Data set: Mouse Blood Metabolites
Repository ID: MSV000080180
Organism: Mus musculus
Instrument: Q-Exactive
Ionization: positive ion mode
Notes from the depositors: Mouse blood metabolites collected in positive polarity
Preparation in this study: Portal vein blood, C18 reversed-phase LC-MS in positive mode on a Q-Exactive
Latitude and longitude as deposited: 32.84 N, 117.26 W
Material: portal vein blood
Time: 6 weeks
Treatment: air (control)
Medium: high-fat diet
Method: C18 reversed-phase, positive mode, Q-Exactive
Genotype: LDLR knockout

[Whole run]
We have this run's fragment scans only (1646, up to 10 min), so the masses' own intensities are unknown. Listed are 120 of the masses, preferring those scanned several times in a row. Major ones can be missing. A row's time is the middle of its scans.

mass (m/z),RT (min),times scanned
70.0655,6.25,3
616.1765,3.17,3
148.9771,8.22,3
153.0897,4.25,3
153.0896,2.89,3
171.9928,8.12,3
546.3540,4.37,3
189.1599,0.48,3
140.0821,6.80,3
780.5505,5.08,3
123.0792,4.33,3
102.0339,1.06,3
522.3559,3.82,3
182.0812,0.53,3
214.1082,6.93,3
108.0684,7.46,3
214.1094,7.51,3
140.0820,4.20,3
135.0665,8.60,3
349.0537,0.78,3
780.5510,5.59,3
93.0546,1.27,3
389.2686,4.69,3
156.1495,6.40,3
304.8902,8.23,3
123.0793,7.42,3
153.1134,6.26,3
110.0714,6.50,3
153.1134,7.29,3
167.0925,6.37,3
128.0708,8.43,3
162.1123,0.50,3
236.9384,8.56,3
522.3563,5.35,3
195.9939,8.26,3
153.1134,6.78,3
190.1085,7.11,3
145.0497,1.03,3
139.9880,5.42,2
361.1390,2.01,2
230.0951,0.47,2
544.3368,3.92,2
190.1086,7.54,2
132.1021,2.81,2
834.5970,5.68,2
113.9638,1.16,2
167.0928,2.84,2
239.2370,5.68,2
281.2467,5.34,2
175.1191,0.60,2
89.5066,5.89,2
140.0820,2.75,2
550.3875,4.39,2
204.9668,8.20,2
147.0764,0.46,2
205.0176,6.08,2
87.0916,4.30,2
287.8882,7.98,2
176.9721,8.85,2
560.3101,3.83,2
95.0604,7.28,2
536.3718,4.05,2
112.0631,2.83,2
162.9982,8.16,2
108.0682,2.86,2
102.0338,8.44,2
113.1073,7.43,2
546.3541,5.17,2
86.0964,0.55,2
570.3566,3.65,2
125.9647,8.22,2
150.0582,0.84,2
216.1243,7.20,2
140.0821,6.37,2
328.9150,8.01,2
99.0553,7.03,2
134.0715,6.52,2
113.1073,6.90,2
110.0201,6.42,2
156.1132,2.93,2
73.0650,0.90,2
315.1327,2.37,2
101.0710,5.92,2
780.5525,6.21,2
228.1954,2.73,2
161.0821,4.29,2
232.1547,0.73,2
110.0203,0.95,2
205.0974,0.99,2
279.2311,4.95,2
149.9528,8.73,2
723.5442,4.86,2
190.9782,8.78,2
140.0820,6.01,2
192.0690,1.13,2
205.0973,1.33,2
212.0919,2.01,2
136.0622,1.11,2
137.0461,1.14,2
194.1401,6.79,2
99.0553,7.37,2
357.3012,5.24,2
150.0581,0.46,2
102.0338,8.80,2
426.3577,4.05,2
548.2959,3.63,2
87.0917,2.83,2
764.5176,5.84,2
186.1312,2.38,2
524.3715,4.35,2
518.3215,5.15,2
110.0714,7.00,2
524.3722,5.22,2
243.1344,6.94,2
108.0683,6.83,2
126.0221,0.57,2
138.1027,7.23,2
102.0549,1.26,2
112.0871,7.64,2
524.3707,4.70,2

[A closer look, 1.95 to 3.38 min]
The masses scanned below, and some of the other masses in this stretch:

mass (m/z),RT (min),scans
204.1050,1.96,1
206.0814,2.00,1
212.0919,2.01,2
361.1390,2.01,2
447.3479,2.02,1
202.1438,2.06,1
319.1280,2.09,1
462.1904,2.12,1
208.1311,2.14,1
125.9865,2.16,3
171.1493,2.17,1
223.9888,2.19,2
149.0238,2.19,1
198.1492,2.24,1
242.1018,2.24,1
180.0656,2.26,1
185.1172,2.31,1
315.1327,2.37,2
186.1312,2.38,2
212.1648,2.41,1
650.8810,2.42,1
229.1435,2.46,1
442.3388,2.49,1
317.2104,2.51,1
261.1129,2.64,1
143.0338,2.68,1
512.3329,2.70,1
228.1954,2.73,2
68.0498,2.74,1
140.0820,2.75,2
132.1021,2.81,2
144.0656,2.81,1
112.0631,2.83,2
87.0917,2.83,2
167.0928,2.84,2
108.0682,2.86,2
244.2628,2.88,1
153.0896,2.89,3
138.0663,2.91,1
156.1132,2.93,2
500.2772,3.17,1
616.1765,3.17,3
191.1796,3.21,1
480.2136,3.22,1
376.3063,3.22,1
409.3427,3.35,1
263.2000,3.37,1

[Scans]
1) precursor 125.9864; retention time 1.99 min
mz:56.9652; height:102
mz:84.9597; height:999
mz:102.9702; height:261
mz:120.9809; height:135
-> Reads as calcium adduct ion (CaC3H4NO2+). Confidence 0.65.

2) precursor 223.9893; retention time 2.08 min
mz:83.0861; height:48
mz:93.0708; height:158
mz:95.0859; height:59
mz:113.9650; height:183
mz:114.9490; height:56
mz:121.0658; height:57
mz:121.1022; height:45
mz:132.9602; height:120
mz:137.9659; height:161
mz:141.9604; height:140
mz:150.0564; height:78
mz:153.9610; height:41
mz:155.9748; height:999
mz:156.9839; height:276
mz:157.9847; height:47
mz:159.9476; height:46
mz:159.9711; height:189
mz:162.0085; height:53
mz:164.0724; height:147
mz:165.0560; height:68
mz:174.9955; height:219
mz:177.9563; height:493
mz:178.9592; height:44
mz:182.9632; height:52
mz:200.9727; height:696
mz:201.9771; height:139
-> Likely inorganic or metal-containing ion. Confidence 0.80.

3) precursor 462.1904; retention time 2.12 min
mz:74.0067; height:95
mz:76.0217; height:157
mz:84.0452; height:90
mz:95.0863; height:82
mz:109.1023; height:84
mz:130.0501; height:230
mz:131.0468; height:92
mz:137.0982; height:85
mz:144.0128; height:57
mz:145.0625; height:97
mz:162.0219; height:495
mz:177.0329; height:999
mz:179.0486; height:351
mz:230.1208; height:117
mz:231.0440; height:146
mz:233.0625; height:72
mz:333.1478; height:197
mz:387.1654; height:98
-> Ion C19H32N3O8S+, likely [M+H]+ of C19H31N3O8S; structure open. Confidence 0.87. Likely class: Carboxylic acids and derivatives.
Peaks: 74.0067 C2H4NS+; 76.0217 C2H6NS+; 84.0452 C4H6NO+; 95.0863 C7H11+; 109.1023 C8H13+; 130.0501 C5H8NO3+; 162.0219 C5H8NO3S+; 230.1208 C11H20NO2S+; 233.0625 C13H13O2S+; 333.1478 C14H25N2O5S+

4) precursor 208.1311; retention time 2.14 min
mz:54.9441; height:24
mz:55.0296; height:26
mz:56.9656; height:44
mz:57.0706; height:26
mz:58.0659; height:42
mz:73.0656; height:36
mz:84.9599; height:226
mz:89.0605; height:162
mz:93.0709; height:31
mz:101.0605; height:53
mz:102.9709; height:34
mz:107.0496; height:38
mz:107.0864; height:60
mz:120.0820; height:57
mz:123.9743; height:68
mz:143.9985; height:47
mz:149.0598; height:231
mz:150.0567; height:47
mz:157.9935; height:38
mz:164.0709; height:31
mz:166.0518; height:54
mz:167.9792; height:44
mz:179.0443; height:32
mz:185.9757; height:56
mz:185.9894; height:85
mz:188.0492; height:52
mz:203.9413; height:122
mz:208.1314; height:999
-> By mass alone: 101.0605 C5H9O2+, 89.0605 C4H9O2+, 73.0656 C4H9O+, 58.0659 C3H8N+, 57.0706 C4H9+. Possible markers: 89.0605 (polyethylene glycol unit).

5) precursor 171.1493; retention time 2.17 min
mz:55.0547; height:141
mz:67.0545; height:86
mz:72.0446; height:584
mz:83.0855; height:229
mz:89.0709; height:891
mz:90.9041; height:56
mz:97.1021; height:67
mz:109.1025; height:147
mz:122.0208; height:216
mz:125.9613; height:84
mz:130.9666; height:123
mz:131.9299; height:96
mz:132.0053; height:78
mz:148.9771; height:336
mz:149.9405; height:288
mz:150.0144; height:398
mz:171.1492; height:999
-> Tentatively 3-Cyclohexyl-1,1-dimethylurea, CN(C)C(=O)NC1CCCCC1 (C9H18N2O, [M+H]+). Confidence 0.61.
Possible structures for C9H18N2O [M+H]+ (probability): 3-Cyclohexyl-1,1-dimethylurea, CN(C)C(=O)NC1CCCCC1 61%; not listed 39%
Peaks: 55.0547 C4H7+; 67.0545 C5H7+; 72.0446 C3H6NO+; 83.0855 C6H11+; 89.0709 C3H9N2O+; 97.1021 C7H13+; 171.1492 C9H19N2O+ precursor

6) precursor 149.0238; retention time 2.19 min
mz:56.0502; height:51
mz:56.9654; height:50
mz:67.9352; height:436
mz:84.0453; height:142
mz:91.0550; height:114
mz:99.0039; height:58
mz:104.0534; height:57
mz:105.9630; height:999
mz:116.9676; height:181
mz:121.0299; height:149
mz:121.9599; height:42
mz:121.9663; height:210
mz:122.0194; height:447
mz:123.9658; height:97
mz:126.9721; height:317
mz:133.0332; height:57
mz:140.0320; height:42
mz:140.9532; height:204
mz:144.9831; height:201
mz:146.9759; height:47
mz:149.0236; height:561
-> Likely inorganic or metal-containing ion. Confidence 0.80.

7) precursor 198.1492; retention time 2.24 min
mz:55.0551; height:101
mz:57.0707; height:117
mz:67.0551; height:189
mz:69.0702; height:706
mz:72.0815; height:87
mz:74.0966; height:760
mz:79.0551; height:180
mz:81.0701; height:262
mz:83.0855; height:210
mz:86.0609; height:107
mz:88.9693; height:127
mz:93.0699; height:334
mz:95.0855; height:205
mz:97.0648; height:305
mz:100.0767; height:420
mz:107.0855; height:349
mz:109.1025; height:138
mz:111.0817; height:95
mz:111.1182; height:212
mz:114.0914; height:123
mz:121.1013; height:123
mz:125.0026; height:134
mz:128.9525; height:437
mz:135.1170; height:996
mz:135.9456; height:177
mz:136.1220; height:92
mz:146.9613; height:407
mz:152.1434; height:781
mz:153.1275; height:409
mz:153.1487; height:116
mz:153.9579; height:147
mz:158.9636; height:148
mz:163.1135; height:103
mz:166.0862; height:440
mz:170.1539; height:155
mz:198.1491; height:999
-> Tentative composition C11H20NO2+. Confidence 0.72.
Peaks: 55.0551 C4H7+; 57.0707 C4H9+; 67.0551 C5H7+; 69.0702 C5H9+; 72.0815 C4H10N+; 74.0966 C4H12N+; 79.0551 C6H7+; 81.0701 C6H9+; 83.0855 C6H11+; 86.0609 C4H8NO+; 93.0699 C7H9+; 95.0855 C7H11+; 97.0648 C6H9O+; 100.0767 C5H10NO+; 107.0855 C8H11+; 114.0914 C6H12NO+; 121.1013 C9H13+; 135.1170 C10H15+; 152.1434 C10H18N+; 153.1275 C10H17O+; 170.1539 C10H20NO+; 198.1491 C11H20NO2+ precursor

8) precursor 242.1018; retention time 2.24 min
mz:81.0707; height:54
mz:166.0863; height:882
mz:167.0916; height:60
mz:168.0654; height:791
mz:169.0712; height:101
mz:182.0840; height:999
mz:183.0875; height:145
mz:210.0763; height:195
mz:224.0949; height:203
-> Mass differences fit CH4O to 210.0763. By mass alone: 81.0707 C6H9+.

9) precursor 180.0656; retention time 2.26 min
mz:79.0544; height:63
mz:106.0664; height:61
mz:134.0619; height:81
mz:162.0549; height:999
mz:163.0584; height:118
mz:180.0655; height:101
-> Ion C9H10NO3+, likely [M+H]+ of C9H9NO3; structure open. Confidence 0.88.
Peaks: 79.0544 C6H7+; 162.0549 C9H8NO2+; 180.0655 C9H10NO3+ precursor

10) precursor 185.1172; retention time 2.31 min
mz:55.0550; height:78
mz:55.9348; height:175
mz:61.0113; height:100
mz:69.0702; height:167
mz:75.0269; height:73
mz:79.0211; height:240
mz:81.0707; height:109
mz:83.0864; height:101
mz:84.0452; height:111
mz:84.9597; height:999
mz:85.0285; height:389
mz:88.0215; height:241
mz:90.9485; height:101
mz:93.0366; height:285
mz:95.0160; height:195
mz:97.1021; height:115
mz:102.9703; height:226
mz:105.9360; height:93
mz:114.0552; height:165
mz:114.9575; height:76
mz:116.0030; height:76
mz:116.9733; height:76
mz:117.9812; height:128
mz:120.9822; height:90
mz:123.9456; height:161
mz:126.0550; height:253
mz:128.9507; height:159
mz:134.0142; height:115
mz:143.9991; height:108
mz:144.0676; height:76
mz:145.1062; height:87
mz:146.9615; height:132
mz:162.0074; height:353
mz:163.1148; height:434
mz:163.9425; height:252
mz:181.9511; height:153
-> Tentative composition C10H17O3+. This spectrum alone may not be enough to confirm it. Some main peaks are unassigned, so the spectrum may be mixed.

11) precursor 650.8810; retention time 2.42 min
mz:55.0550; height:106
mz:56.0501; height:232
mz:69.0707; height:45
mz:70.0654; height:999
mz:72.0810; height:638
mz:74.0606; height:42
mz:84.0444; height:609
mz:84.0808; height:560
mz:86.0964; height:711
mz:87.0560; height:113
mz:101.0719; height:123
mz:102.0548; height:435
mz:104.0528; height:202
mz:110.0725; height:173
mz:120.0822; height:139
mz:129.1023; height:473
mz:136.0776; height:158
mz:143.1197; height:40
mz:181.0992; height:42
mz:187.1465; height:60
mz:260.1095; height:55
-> By mass alone: 102.0548 C4H8NO2+, 101.0719 C4H9N2O+, 87.0560 C3H7N2O+, 86.0964 C5H12N+, 84.0808 C5H10N+, 84.0444 C4H6NO+, 72.0810 C4H10N+, 70.0654 C4H8N+, 56.0501 C3H6N+, 55.0550 C4H7+. Possible markers: 86.0964 (leucine or isoleucine immonium), 84.0808 (lysine or pipecolate immonium), 84.0444 (glutamate or glutamine fragment).

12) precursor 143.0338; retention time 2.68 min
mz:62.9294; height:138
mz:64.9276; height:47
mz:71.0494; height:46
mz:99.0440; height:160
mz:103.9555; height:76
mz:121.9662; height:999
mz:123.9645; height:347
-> Tentative composition C6H7O4+. This spectrum alone may not be enough to confirm it. Some main peaks are unassigned, so the spectrum may be mixed.

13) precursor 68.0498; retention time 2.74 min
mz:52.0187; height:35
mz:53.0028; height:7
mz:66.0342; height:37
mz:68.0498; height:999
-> Ion C4H6N+, likely [M+H]+ of C4H5N; structure open.

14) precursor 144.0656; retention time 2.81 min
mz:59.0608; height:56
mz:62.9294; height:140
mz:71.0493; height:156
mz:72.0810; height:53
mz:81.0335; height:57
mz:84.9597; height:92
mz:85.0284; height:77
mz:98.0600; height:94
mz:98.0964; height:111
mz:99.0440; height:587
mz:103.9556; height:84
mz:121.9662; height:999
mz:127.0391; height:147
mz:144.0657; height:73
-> The ion is C6H10NO3+. Some main peaks are unassigned, so the spectrum may be mixed.

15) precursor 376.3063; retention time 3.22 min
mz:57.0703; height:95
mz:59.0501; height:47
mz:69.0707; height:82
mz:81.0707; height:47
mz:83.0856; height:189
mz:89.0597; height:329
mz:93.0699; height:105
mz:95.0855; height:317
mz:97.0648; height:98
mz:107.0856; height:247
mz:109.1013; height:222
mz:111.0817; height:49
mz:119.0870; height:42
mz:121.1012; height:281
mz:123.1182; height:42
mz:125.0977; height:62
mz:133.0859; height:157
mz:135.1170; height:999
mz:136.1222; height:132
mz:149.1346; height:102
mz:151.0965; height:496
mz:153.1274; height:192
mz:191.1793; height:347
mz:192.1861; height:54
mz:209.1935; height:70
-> Ion C20H42NO5+, likely [M+NH4]+ of C20H38O5; structure open. Confidence 0.89.
Peaks: 57.0703 C4H9+; 59.0501 C3H7O+; 69.0707 C5H9+; 81.0707 C6H9+; 83.0856 C6H11+; 93.0699 C7H9+; 95.0855 C7H11+; 97.0648 C6H9O+; 107.0856 C8H11+; 109.1013 C8H13+; 111.0817 C7H11O+; 121.1012 C9H13+; 135.1170 C10H15+; 151.0965 C6H15O4+; 153.1274 C10H17O+; 191.1793 C14H23+

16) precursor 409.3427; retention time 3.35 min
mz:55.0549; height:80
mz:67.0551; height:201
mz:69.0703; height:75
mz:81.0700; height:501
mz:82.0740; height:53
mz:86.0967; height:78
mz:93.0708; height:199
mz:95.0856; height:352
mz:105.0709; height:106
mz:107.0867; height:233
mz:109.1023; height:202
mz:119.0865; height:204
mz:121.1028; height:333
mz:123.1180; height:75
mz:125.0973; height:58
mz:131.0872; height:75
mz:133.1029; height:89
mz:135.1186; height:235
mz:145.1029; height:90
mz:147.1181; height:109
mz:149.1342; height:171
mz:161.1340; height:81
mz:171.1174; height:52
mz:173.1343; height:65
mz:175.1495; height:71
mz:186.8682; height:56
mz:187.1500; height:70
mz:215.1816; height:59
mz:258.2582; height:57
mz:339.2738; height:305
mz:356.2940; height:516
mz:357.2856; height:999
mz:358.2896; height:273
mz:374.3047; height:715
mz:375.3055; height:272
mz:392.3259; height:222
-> Tentative composition C24H45N2O3+. Confidence 0.81.
Peaks: 55.0549 C4H7+; 67.0551 C5H7+; 69.0703 C5H9+; 81.0700 C6H9+; 86.0967 C5H12N+; 93.0708 C7H9+; 95.0856 C7H11+; 105.0709 C8H9+; 107.0867 C8H11+; 109.1023 C8H13+; 119.0865 C9H11+; 123.1180 C9H15+; 125.0973 C8H13O+; 171.1174 C13H15+; 175.1495 C13H19+; 356.2940 C24H38NO+; 374.3047 C24H40NO2+

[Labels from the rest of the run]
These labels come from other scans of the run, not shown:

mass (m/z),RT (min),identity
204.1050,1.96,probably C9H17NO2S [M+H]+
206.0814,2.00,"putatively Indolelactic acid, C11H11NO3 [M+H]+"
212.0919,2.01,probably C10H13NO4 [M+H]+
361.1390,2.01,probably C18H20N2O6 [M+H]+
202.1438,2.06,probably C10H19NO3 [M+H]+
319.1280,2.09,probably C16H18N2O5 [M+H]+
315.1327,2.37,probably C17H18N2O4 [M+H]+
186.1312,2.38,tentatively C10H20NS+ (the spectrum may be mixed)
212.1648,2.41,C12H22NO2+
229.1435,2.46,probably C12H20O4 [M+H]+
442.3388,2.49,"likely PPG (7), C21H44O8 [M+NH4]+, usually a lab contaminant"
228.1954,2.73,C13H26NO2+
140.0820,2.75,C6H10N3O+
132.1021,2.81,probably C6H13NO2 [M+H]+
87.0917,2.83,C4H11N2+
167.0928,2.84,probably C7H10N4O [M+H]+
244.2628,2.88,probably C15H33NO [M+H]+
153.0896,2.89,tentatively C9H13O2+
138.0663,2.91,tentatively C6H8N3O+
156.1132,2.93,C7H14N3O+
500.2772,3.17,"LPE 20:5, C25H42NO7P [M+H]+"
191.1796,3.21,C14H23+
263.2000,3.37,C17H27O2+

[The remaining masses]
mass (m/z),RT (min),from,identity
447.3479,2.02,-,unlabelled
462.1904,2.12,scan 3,probably C19H31N3O8S [M+H]+
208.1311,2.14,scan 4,unlabelled
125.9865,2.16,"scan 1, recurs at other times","probably a calcium adduct ion (perhaps background, or a peak's tail)"
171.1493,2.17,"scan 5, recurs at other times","tentatively 3-Cyclohexyl-1,1-dimethylurea, C9H18N2O [M+H]+ (perhaps background, or a peak's tail)"
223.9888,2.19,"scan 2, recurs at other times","probably an inorganic or metal-containing ion (perhaps background, or a peak's tail)"
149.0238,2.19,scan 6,probably an inorganic or metal-containing ion
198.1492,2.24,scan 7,tentatively C11H20NO2+
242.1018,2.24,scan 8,unlabelled
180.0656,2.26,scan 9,probably C9H9NO3 [M+H]+
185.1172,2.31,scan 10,tentatively C10H17O3+ (the spectrum may be mixed)
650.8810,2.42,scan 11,unlabelled
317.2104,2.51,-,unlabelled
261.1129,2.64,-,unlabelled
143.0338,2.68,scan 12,tentatively C6H7O4+ (the spectrum may be mixed)
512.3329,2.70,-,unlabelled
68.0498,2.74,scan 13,probably C4H5N [M+H]+
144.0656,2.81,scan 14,probably C6H10NO3+ (the spectrum may be mixed)
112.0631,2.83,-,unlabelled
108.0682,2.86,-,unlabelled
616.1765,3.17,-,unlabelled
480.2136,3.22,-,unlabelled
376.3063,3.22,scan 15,probably C20H38O5 [M+NH4]+
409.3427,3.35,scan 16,tentatively C24H45N2O3+